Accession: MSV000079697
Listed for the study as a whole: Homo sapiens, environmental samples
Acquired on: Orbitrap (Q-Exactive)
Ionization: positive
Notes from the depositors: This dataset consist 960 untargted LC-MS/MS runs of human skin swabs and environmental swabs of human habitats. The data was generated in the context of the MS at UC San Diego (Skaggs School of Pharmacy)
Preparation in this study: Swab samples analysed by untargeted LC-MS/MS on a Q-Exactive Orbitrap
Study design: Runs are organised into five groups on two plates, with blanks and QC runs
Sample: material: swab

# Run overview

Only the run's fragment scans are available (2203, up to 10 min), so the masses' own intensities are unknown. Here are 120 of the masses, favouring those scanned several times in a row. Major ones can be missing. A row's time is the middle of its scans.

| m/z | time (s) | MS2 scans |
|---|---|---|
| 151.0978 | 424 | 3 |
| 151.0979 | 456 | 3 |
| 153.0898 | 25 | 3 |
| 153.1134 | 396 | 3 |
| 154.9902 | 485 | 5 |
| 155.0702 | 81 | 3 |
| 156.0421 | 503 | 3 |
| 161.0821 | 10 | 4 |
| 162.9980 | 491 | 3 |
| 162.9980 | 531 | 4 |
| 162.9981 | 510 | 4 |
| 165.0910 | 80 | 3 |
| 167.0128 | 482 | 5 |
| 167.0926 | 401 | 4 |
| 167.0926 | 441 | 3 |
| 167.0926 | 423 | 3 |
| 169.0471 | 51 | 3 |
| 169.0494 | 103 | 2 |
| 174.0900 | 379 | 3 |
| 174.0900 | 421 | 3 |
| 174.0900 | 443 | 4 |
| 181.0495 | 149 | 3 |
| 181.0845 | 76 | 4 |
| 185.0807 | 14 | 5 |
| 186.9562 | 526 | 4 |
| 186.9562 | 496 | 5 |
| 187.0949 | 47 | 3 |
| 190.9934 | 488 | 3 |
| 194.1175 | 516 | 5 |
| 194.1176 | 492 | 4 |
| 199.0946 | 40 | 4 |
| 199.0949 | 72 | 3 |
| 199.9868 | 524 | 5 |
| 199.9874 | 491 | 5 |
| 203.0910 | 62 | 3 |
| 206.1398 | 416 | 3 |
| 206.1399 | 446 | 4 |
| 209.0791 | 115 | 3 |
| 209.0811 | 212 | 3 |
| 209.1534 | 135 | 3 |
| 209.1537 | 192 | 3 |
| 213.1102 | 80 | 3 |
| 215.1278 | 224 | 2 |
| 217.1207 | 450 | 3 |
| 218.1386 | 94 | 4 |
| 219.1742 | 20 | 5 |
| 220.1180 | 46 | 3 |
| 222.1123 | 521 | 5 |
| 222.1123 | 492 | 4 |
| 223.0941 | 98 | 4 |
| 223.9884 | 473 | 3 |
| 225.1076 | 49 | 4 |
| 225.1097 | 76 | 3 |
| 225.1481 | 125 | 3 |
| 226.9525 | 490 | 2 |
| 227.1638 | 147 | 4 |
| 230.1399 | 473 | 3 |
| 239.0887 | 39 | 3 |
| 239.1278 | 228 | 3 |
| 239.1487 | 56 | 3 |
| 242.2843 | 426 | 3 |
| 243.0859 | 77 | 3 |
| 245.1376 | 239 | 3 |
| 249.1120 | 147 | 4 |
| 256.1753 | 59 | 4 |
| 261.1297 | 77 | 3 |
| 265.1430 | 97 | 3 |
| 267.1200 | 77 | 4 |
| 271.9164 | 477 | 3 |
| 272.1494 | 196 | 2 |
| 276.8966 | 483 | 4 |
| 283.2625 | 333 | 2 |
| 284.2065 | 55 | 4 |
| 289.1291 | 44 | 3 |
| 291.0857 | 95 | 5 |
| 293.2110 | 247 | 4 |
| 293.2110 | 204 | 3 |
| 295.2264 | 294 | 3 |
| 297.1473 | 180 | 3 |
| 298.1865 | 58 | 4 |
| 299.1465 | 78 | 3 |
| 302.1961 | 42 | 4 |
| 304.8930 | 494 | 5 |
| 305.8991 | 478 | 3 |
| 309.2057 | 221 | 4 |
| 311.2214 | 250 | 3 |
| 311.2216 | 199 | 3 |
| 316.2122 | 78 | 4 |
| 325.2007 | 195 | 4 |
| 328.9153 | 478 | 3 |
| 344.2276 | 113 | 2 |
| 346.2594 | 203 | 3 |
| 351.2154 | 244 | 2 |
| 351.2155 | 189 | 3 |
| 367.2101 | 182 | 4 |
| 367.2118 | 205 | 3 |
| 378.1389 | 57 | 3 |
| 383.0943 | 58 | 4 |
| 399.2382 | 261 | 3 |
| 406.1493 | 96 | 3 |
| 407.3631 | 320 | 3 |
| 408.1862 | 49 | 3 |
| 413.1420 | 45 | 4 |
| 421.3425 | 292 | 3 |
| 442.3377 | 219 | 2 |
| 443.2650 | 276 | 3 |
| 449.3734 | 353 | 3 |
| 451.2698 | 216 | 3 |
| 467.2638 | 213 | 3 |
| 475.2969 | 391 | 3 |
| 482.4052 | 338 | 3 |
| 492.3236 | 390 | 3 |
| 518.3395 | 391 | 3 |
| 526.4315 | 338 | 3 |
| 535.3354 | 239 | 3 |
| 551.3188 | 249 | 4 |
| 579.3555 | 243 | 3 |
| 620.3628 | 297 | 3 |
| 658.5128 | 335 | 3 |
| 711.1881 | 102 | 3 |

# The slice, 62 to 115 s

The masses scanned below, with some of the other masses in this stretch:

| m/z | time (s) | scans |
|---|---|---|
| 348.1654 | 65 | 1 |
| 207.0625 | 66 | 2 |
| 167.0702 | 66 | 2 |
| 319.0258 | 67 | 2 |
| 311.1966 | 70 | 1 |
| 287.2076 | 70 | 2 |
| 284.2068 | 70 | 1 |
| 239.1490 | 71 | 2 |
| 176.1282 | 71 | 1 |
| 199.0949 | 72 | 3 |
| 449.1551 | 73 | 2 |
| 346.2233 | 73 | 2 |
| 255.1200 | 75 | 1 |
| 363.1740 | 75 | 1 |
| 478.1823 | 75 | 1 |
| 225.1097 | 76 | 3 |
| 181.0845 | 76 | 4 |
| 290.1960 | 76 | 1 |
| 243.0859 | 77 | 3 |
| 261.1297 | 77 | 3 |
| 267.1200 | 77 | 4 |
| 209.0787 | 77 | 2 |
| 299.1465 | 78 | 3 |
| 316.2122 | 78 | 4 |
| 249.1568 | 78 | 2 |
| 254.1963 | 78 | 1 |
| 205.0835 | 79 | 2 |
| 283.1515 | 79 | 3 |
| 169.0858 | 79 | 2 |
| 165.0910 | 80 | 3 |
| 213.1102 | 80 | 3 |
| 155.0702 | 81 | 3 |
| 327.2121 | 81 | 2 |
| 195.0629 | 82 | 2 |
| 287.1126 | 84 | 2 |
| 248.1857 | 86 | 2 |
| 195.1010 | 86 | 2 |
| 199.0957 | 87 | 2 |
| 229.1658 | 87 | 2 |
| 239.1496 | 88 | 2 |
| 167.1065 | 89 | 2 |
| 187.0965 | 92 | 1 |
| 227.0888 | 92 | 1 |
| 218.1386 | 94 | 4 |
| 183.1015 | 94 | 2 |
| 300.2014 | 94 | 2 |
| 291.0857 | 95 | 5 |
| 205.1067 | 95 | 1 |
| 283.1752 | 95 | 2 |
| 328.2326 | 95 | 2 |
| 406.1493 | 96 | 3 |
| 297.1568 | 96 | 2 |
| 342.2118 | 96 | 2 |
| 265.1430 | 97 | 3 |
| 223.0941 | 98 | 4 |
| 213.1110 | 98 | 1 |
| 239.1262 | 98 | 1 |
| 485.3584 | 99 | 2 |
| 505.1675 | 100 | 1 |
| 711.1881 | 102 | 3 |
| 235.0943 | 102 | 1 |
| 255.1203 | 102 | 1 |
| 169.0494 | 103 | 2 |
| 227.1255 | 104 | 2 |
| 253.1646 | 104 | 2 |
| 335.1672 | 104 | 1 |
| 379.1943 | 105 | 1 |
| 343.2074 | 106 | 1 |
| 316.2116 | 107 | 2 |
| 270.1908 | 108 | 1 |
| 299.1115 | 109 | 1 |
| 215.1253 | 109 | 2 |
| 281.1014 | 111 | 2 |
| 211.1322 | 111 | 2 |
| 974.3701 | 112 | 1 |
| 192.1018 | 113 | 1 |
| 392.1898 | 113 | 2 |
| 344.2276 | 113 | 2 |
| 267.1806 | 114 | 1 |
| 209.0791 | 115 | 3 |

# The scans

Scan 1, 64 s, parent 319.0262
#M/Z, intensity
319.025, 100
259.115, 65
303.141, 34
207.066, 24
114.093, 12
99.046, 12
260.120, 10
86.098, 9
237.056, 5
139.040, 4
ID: Tentative composition C11H12KN4O3S+. Another ion of the same compound would help confirm this.

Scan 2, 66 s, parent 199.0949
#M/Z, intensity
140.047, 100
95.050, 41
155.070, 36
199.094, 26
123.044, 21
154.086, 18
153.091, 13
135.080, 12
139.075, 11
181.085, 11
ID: Tentative composition C8H16NaO4+. Another ion of the same compound would help confirm this.

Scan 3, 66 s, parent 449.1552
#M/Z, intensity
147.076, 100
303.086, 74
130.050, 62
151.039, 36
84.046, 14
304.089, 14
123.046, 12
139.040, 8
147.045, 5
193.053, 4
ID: C21H25N2O9+; most likely C21H24N2O9 as [M+H]+. No structure assigned.
Peak formulas, by exact mass:
- 303.086 C16H15O6+
- 151.039 C8H7O3+
- 147.076 C5H11N2O3+
- 147.045 C9H7O2+
- 130.050 C5H8NO3+
Possible structures for C21H24N2O9 [M+H]+ (probability):
- NC(=O)CCC(NCc1c(O)cc(O)c2c1OC(c1ccc(O)c(O)c1)C(O)C2)C(=O)O (in silico) 0.15
- not listed 0.85

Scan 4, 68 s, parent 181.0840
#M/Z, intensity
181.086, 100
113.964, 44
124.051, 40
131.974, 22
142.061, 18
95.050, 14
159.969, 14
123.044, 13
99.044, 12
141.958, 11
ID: C10H13O3+; most likely C10H12O3 as [M+H]+. No structure assigned.

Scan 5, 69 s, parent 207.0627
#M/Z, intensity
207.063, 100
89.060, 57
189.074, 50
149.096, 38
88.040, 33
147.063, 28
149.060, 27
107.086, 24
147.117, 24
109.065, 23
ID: The ion is C9H12NaO4+. Another ion of the same compound would help confirm this.

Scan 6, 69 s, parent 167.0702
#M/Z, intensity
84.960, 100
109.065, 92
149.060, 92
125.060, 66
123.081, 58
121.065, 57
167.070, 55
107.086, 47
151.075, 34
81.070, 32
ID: C9H11O3+; most likely C9H10O3 as [M+H]+. No structure assigned.
Peak formulas, by exact mass:
- 167.070 C9H11O3+ (precursor)
- 149.060 C9H9O2+
- 125.060 C7H9O2+
- 123.081 C8H11O+
- 121.065 C8H9O+
- 109.065 C7H9O+
- 81.070 C6H9+
Possible structures for C9H10O3 [M+H]+ (probability):
- 3-phenyllactic acid, O=C(O)C(O)Cc1ccccc1 0.06
- 3-[5-(hydroxymethyl)furan-2-yl]-2-methylprop-2-enal, CC(C=O)=Cc1ccc(CO)o1 0.04
- not listed 0.90

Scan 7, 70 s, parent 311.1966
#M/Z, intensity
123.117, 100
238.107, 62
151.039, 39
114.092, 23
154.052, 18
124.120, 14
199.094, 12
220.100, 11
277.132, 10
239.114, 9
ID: By mass alone: 123.117 C9H15+, 114.092 C6H12NO+. Ranked ion formulas (unconfirmed): C16H27N2O4+ 0.28.

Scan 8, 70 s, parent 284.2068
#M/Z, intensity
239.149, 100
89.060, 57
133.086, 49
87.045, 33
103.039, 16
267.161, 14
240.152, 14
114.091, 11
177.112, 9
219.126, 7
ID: Tentative composition C12H30NO6+.
Peak formulas, by exact mass:
- 239.149 C10H23O6+
- 103.039 C4H7O3+
- 89.060 C4H9O2+
- 87.045 C4H7O2+
Possible structures for C12H26O6 [M+NH4]+ (probability):
- 3,6,9,12,15-Pentaoxaheptadecan-1-ol, CCOCCOCCOCCOCCOCCO 0.18
- CCOC(COCCOCCOCCO)OCC (in silico) 0.03
- not listed 0.79

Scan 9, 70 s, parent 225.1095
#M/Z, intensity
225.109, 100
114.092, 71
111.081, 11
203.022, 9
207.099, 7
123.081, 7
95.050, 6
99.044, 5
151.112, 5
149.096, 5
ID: Tentative composition C10H18NaO4+.

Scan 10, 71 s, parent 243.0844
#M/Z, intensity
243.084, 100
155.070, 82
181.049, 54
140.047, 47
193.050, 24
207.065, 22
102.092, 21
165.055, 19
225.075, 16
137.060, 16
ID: Losses from the precursor: H2O to 225.075. By mass alone: 155.070 C8H11O3+.

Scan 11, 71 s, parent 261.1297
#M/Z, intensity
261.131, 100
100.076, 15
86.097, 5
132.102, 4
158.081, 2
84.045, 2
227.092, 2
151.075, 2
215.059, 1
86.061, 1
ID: Unassigned.

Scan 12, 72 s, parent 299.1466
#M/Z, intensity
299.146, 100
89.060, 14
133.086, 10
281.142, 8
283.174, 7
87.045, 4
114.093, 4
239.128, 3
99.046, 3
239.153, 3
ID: The ion is C13H24NaO6+. A better scan would help confirm this.

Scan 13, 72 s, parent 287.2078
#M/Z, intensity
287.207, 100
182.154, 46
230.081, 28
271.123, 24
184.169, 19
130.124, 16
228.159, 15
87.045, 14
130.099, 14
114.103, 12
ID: Tentative composition C13H27N4O3+.

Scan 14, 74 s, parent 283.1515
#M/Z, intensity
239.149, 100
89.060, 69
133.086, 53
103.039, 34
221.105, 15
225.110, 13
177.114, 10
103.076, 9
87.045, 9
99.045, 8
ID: By mass alone: 103.076 C5H11O2+, 103.039 C4H7O3+, 89.060 C4H9O2+, 87.045 C4H7O2+.

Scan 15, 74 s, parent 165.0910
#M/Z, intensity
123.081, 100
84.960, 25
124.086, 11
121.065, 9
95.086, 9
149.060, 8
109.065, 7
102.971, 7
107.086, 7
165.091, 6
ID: C10H13O2+; most likely C10H12O2 as [M+H]+. No structure assigned.
Peak formulas, by exact mass:
- 165.091 C10H13O2+ (precursor)
- 149.060 C9H9O2+
- 123.081 C8H11O+
- 121.065 C8H9O+
- 109.065 C7H9O+
- 107.086 C8H11+
- 95.086 C7H11+

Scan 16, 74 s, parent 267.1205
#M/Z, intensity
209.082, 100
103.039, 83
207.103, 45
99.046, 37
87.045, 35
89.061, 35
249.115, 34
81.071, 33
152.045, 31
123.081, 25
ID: By mass alone: 152.045 C6H6N3O2+, 103.039 C4H7O3+.

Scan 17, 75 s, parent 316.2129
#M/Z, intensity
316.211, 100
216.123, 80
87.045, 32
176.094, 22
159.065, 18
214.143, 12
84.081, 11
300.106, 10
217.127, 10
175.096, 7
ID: Tentatively COC(=O)CCC(=O)OCCN1C(C)(C)CC(O)CC1(C)C (C16H29NO5, [M+H]+).
Peak formulas, by exact mass:
- 316.211 C16H30NO5+ (precursor)
- 216.123 C10H18NO4+
- 214.143 C11H20NO3+
- 175.096 C8H15O4+
- 159.065 C7H11O4+
- 87.045 C4H7O2+
- 84.081 C5H10N+
Possible structures for C16H29NO5 [M+H]+ (probability):
- COC(=O)CCC(=O)OCCN1C(C)(C)CC(O)CC1(C)C 0.58
- C=C(CC(=O)OC)OOCCN1C(C)(C)CC(O)CC1(C)C 0.06
- COC(=O)CCC(=O)OCCN1C(C)(C)CCC(O)C1(C)C 0.03
- not listed 0.33

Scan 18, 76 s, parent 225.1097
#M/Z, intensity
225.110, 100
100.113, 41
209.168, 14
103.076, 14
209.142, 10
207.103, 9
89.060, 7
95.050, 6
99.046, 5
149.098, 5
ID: Tentative composition C10H18NaO4+. A better scan would help confirm this.

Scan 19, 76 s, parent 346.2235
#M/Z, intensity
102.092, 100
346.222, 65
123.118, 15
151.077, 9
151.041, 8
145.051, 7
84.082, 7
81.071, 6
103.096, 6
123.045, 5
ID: Tentative composition C17H32NO6+. A better scan would help confirm this.
Peak formulas, by exact mass:
- 346.222 C17H32NO6+ (precursor)
- 123.045 C7H7O2+
- 102.092 C5H12NO+

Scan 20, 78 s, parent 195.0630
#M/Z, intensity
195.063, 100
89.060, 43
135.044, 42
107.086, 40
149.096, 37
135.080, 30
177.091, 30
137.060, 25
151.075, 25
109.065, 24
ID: The ion is C8H12NaO4+. Another ion of the same compound would help confirm this.

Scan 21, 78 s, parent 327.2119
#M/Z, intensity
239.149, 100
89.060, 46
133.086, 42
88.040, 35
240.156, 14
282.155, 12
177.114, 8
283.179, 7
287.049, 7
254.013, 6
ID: C13H31N2O7+; most likely C13H27NO7 as [M+NH4]+. No structure assigned.
Peak formulas, by exact mass:
- 282.155 C11H24NO7+
- 239.149 C10H23O6+
- 89.060 C4H9O2+
- 88.040 C3H6NO2+

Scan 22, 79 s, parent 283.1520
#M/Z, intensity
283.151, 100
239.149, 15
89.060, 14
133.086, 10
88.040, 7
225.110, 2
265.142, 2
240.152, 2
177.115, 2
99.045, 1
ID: Tentative composition C13H24NaO5+. A better scan would help confirm this.
Peak formulas, by exact mass:
- 283.151 C13H24NaO5+ (precursor)
- 265.142 C13H22NaO4+
- 225.110 C10H18NaO4+
- 89.060 C4H9O2+

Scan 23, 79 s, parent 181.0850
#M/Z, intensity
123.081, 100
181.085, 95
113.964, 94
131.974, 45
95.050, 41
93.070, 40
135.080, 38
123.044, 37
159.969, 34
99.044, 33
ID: Tentative composition C10H13O3+.
Peak formulas, by exact mass:
- 181.085 C10H13O3+ (precursor)
- 135.080 C9H11O+
- 123.081 C8H11O+
- 123.044 C7H7O2+
- 99.044 C5H7O2+
- 95.050 C6H7O+
- 93.070 C7H9+

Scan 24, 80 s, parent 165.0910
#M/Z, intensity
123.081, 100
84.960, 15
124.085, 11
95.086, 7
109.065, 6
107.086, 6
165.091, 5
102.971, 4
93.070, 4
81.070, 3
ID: C10H13O2+; most likely C10H12O2 as [M+H]+. No structure assigned.
Peak formulas, by exact mass:
- 165.091 C10H13O2+ (precursor)
- 123.081 C8H11O+
- 109.065 C7H9O+
- 107.086 C8H11+
- 95.086 C7H11+

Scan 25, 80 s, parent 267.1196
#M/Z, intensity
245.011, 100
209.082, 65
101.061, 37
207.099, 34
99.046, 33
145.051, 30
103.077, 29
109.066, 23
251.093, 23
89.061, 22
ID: Losses from the precursor: C2H4O2 to 207.099. By mass alone: 145.051 C7H5N4+.

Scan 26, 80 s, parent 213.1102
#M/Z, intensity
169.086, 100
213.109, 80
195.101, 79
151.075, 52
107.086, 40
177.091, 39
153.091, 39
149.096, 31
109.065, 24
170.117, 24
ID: Tentative composition C9H18NaO4+. This spectrum alone may not be enough to confirm it.

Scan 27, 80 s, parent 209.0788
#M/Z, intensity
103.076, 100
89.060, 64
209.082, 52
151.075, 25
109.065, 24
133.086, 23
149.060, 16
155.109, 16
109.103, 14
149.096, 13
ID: By mass alone: 109.065 C7H9O+, 103.076 C5H11O2+, 89.060 C4H9O2+.

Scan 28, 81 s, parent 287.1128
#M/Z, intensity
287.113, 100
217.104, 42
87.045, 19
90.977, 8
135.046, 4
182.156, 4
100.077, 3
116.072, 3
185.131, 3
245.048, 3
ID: Tentative composition C13H19O7+.

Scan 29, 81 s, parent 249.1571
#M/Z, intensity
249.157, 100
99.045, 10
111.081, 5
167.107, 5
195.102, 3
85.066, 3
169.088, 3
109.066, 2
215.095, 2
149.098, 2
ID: The ion is C12H22N2NaO2+. Another ion of the same compound would help confirm this.

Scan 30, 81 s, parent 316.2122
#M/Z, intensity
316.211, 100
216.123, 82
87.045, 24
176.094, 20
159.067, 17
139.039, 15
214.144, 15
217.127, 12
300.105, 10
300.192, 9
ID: C16H30NO5+; most likely C16H29NO5 as [M+H]+. No structure assigned.
Peak formulas, by exact mass:
- 316.211 C16H30NO5+ (precursor)
- 216.123 C10H18NO4+
- 214.144 C11H20NO3+
- 139.039 C7H7O3+
- 87.045 C4H7O2+
Possible structures for C16H29NO5 [M+H]+ (probability):
- COC(=O)CCC(=O)OCCN1C(C)(C)CC(O)CC1(C)C 0.44
- C=C(CC(=O)OC)OOCCN1C(C)(C)CC(O)CC1(C)C 0.16
- not listed 0.40

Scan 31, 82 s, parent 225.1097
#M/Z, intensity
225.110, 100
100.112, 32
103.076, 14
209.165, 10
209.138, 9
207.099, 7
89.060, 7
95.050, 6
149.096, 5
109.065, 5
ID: C10H18NaO4+; most likely C10H18O4 as [M+Na]+. No structure assigned.

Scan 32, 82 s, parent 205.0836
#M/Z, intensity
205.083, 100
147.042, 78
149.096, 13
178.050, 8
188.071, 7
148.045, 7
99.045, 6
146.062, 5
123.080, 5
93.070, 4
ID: C10H14NaO3+; most likely C10H14O3 as [M+Na]+. No structure assigned. A better scan would help confirm this.
Peak formulas, by exact mass:
- 205.083 C10H14NaO3+ (precursor)
- 147.042 C7H8NaO2+
- 123.080 C8H11O+
- 99.045 C5H7O2+
- 93.070 C7H9+

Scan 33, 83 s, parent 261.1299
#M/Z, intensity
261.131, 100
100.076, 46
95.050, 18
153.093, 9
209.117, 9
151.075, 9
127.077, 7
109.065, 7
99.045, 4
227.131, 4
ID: Tentative composition C10H22NaO6+. Another ion of the same compound would help confirm this.

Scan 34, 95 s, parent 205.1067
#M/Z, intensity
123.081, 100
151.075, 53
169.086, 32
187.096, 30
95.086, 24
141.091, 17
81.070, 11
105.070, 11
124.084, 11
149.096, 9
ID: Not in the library, but it fragments like Hydroxysebacic acid (O=C(O)CCCCCCC(O)CC(=O)O) offset by -14.0157 = -CH2. Formula C9H16O5, [M+H]+. The scaffold is a hypothesis.
Peak formulas, by exact mass:
- 187.096 C9H15O4+
- 169.086 C9H13O3+
- 151.075 C9H11O2+
- 141.091 C8H13O2+
- 123.081 C8H11O+
- 105.070 C8H9+
- 95.086 C7H11+
- 81.070 C6H9+

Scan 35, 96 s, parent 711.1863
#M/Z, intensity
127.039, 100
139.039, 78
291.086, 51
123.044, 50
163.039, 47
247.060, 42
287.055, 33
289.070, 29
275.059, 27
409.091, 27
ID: By mass alone: 139.039 C7H7O3+, 127.039 C6H7O3+, 123.044 C7H7O2+.

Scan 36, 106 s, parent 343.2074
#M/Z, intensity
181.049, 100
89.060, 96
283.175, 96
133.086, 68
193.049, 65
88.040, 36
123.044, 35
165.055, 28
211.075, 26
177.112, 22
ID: By mass alone: 123.044 C7H7O2+, 89.060 C4H9O2+, 88.040 C3H6NO2+.

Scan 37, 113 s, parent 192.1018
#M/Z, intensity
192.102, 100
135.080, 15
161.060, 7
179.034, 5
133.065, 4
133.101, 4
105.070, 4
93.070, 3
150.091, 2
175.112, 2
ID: The ion is C11H14NO2+.
Peak formulas, by exact mass:
- 192.102 C11H14NO2+ (precursor)
- 161.060 C10H9O2+
- 150.091 C9H12NO+
- 135.080 C9H11O+
- 133.065 C9H9O+
- 105.070 C8H9+
- 93.070 C7H9+

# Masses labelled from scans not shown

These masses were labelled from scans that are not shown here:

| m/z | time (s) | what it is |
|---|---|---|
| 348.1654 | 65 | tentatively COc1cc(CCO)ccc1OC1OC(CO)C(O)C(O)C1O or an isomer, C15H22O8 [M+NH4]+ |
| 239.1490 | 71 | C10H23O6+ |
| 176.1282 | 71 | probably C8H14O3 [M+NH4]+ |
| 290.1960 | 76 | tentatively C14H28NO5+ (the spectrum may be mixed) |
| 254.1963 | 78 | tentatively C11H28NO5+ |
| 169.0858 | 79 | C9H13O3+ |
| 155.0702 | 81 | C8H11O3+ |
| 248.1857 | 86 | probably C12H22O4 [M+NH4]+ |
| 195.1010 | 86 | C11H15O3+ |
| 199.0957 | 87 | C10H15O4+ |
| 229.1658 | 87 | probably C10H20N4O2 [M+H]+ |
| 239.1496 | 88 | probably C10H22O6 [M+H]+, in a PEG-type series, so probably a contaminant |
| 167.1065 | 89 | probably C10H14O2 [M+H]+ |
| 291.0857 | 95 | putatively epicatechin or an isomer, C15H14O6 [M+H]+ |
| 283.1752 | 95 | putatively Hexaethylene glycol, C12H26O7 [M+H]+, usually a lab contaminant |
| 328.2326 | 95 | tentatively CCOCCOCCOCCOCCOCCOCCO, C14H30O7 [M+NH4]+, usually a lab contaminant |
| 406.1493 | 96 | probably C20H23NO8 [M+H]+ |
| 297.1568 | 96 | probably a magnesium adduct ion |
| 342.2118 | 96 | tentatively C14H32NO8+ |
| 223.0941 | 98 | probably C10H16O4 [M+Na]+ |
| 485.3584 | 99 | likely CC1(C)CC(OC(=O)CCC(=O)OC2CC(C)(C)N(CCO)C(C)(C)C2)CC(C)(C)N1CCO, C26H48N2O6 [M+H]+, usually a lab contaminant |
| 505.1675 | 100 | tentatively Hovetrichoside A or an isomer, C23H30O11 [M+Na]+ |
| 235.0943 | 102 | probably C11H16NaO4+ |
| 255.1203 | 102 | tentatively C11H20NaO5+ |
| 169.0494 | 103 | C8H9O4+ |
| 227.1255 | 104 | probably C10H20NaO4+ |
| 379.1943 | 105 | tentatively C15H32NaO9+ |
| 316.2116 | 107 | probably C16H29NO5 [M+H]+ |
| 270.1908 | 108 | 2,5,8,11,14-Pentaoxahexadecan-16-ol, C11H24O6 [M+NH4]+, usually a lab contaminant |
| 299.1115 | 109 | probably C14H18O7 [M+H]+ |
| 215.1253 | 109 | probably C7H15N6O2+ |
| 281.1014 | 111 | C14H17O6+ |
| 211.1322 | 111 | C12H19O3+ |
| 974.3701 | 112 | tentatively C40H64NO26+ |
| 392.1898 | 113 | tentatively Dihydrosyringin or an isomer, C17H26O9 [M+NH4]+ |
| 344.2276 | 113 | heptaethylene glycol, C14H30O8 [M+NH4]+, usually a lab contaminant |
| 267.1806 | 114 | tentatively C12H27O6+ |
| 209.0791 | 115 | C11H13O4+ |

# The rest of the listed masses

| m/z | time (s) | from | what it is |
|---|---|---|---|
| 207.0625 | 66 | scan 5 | probably C9H12NaO4+ |
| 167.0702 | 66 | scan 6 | probably C9H10O3 [M+H]+ |
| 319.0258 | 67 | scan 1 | tentatively C11H12KN4O3S+ |
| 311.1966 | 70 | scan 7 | unknown |
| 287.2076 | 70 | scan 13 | tentatively C13H27N4O3+ |
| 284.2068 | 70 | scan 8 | tentatively C12H30NO6+ |
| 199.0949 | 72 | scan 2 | tentatively C8H16NaO4+ |
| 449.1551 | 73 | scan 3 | probably C21H24N2O9 [M+H]+ |
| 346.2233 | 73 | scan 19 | tentatively C17H32NO6+ |
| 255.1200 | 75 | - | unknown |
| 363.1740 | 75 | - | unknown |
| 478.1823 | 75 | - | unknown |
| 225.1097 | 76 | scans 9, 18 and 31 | probably C10H18O4 [M+Na]+ |
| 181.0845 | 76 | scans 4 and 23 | probably C10H12O3 [M+H]+ |
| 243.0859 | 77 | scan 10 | unknown |
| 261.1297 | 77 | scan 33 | tentatively C10H22NaO6+ |
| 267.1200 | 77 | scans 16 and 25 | unknown |
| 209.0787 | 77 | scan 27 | unknown |
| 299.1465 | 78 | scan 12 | probably C13H24NaO6+ |
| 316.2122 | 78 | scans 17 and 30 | tentatively COC(=O)CCC(=O)OCCN1C(C)(C)CC(O)CC1(C)C, C16H29NO5 [M+H]+, usually a lab contaminant |
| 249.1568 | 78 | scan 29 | probably C12H22N2NaO2+ |
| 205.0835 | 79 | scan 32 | probably C10H14O3 [M+Na]+ |
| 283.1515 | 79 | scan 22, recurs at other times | tentatively C13H24NaO5+ (perhaps background, or a peak's tail) |
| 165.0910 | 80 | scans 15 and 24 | probably C10H12O2 [M+H]+ |
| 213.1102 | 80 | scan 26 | tentatively C9H18NaO4+ |
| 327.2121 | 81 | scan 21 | probably C13H27NO7 [M+NH4]+ |
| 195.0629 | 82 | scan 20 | probably C8H12NaO4+ |
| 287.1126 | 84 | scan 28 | tentatively C13H19O7+ |
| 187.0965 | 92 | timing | probably [M+H-H2O]+ of the molecule that gives 205.1067 (C9H16O5) |
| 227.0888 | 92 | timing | probably [M+Na]+ of the molecule that gives 205.1067 (C9H16O5) |
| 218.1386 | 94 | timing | probably [M+NH4]+ of the molecule that gives 223.0941 (C10H16O4) |
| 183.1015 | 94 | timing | probably [M+H-H2O]+ of the molecule that gives 223.0941 (C10H16O4) |
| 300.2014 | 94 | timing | probably [M+NH4]+ of the molecule that gives 283.1752 (putatively Hexaethylene glycol), usually a lab contaminant |
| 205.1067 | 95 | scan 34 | probably C9H16O5 [M+H]+ |
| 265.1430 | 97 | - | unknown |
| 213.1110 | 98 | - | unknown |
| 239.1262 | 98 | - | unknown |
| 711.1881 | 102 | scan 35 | unknown |
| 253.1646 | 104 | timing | probably [M+H]+ of the molecule that gives 270.1908 (2,5,8,11,14-Pentaoxahexadecan-16-ol), usually a lab contaminant |
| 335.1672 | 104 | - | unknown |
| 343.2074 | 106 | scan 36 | unknown |
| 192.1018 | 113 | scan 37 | C11H14NO2+ |

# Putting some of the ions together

- At 95 s, 3 masses probably come from one molecule, C9H16O5: 205.1067 [M+H]+, 227.0888 [M+Na]+ and 187.0965 [M+H-H2O]+.
- At 95 s, 2 masses probably come from one molecule, putatively Hexaethylene glycol (C12H26O7), usually a lab contaminant: 283.1752 [M+H]+ and 300.2014 [M+NH4]+.
- At 98 s, 3 masses probably come from one molecule, C10H16O4: 223.0941 [M+Na]+, 218.1386 [M+NH4]+ and 183.1015 [M+H-H2O]+.
- At 108 s, 2 masses probably come from one molecule, 2,5,8,11,14-Pentaoxahexadecan-16-ol (C11H24O6), usually a lab contaminant: 270.1908 [M+NH4]+ and 253.1646 [M+H]+.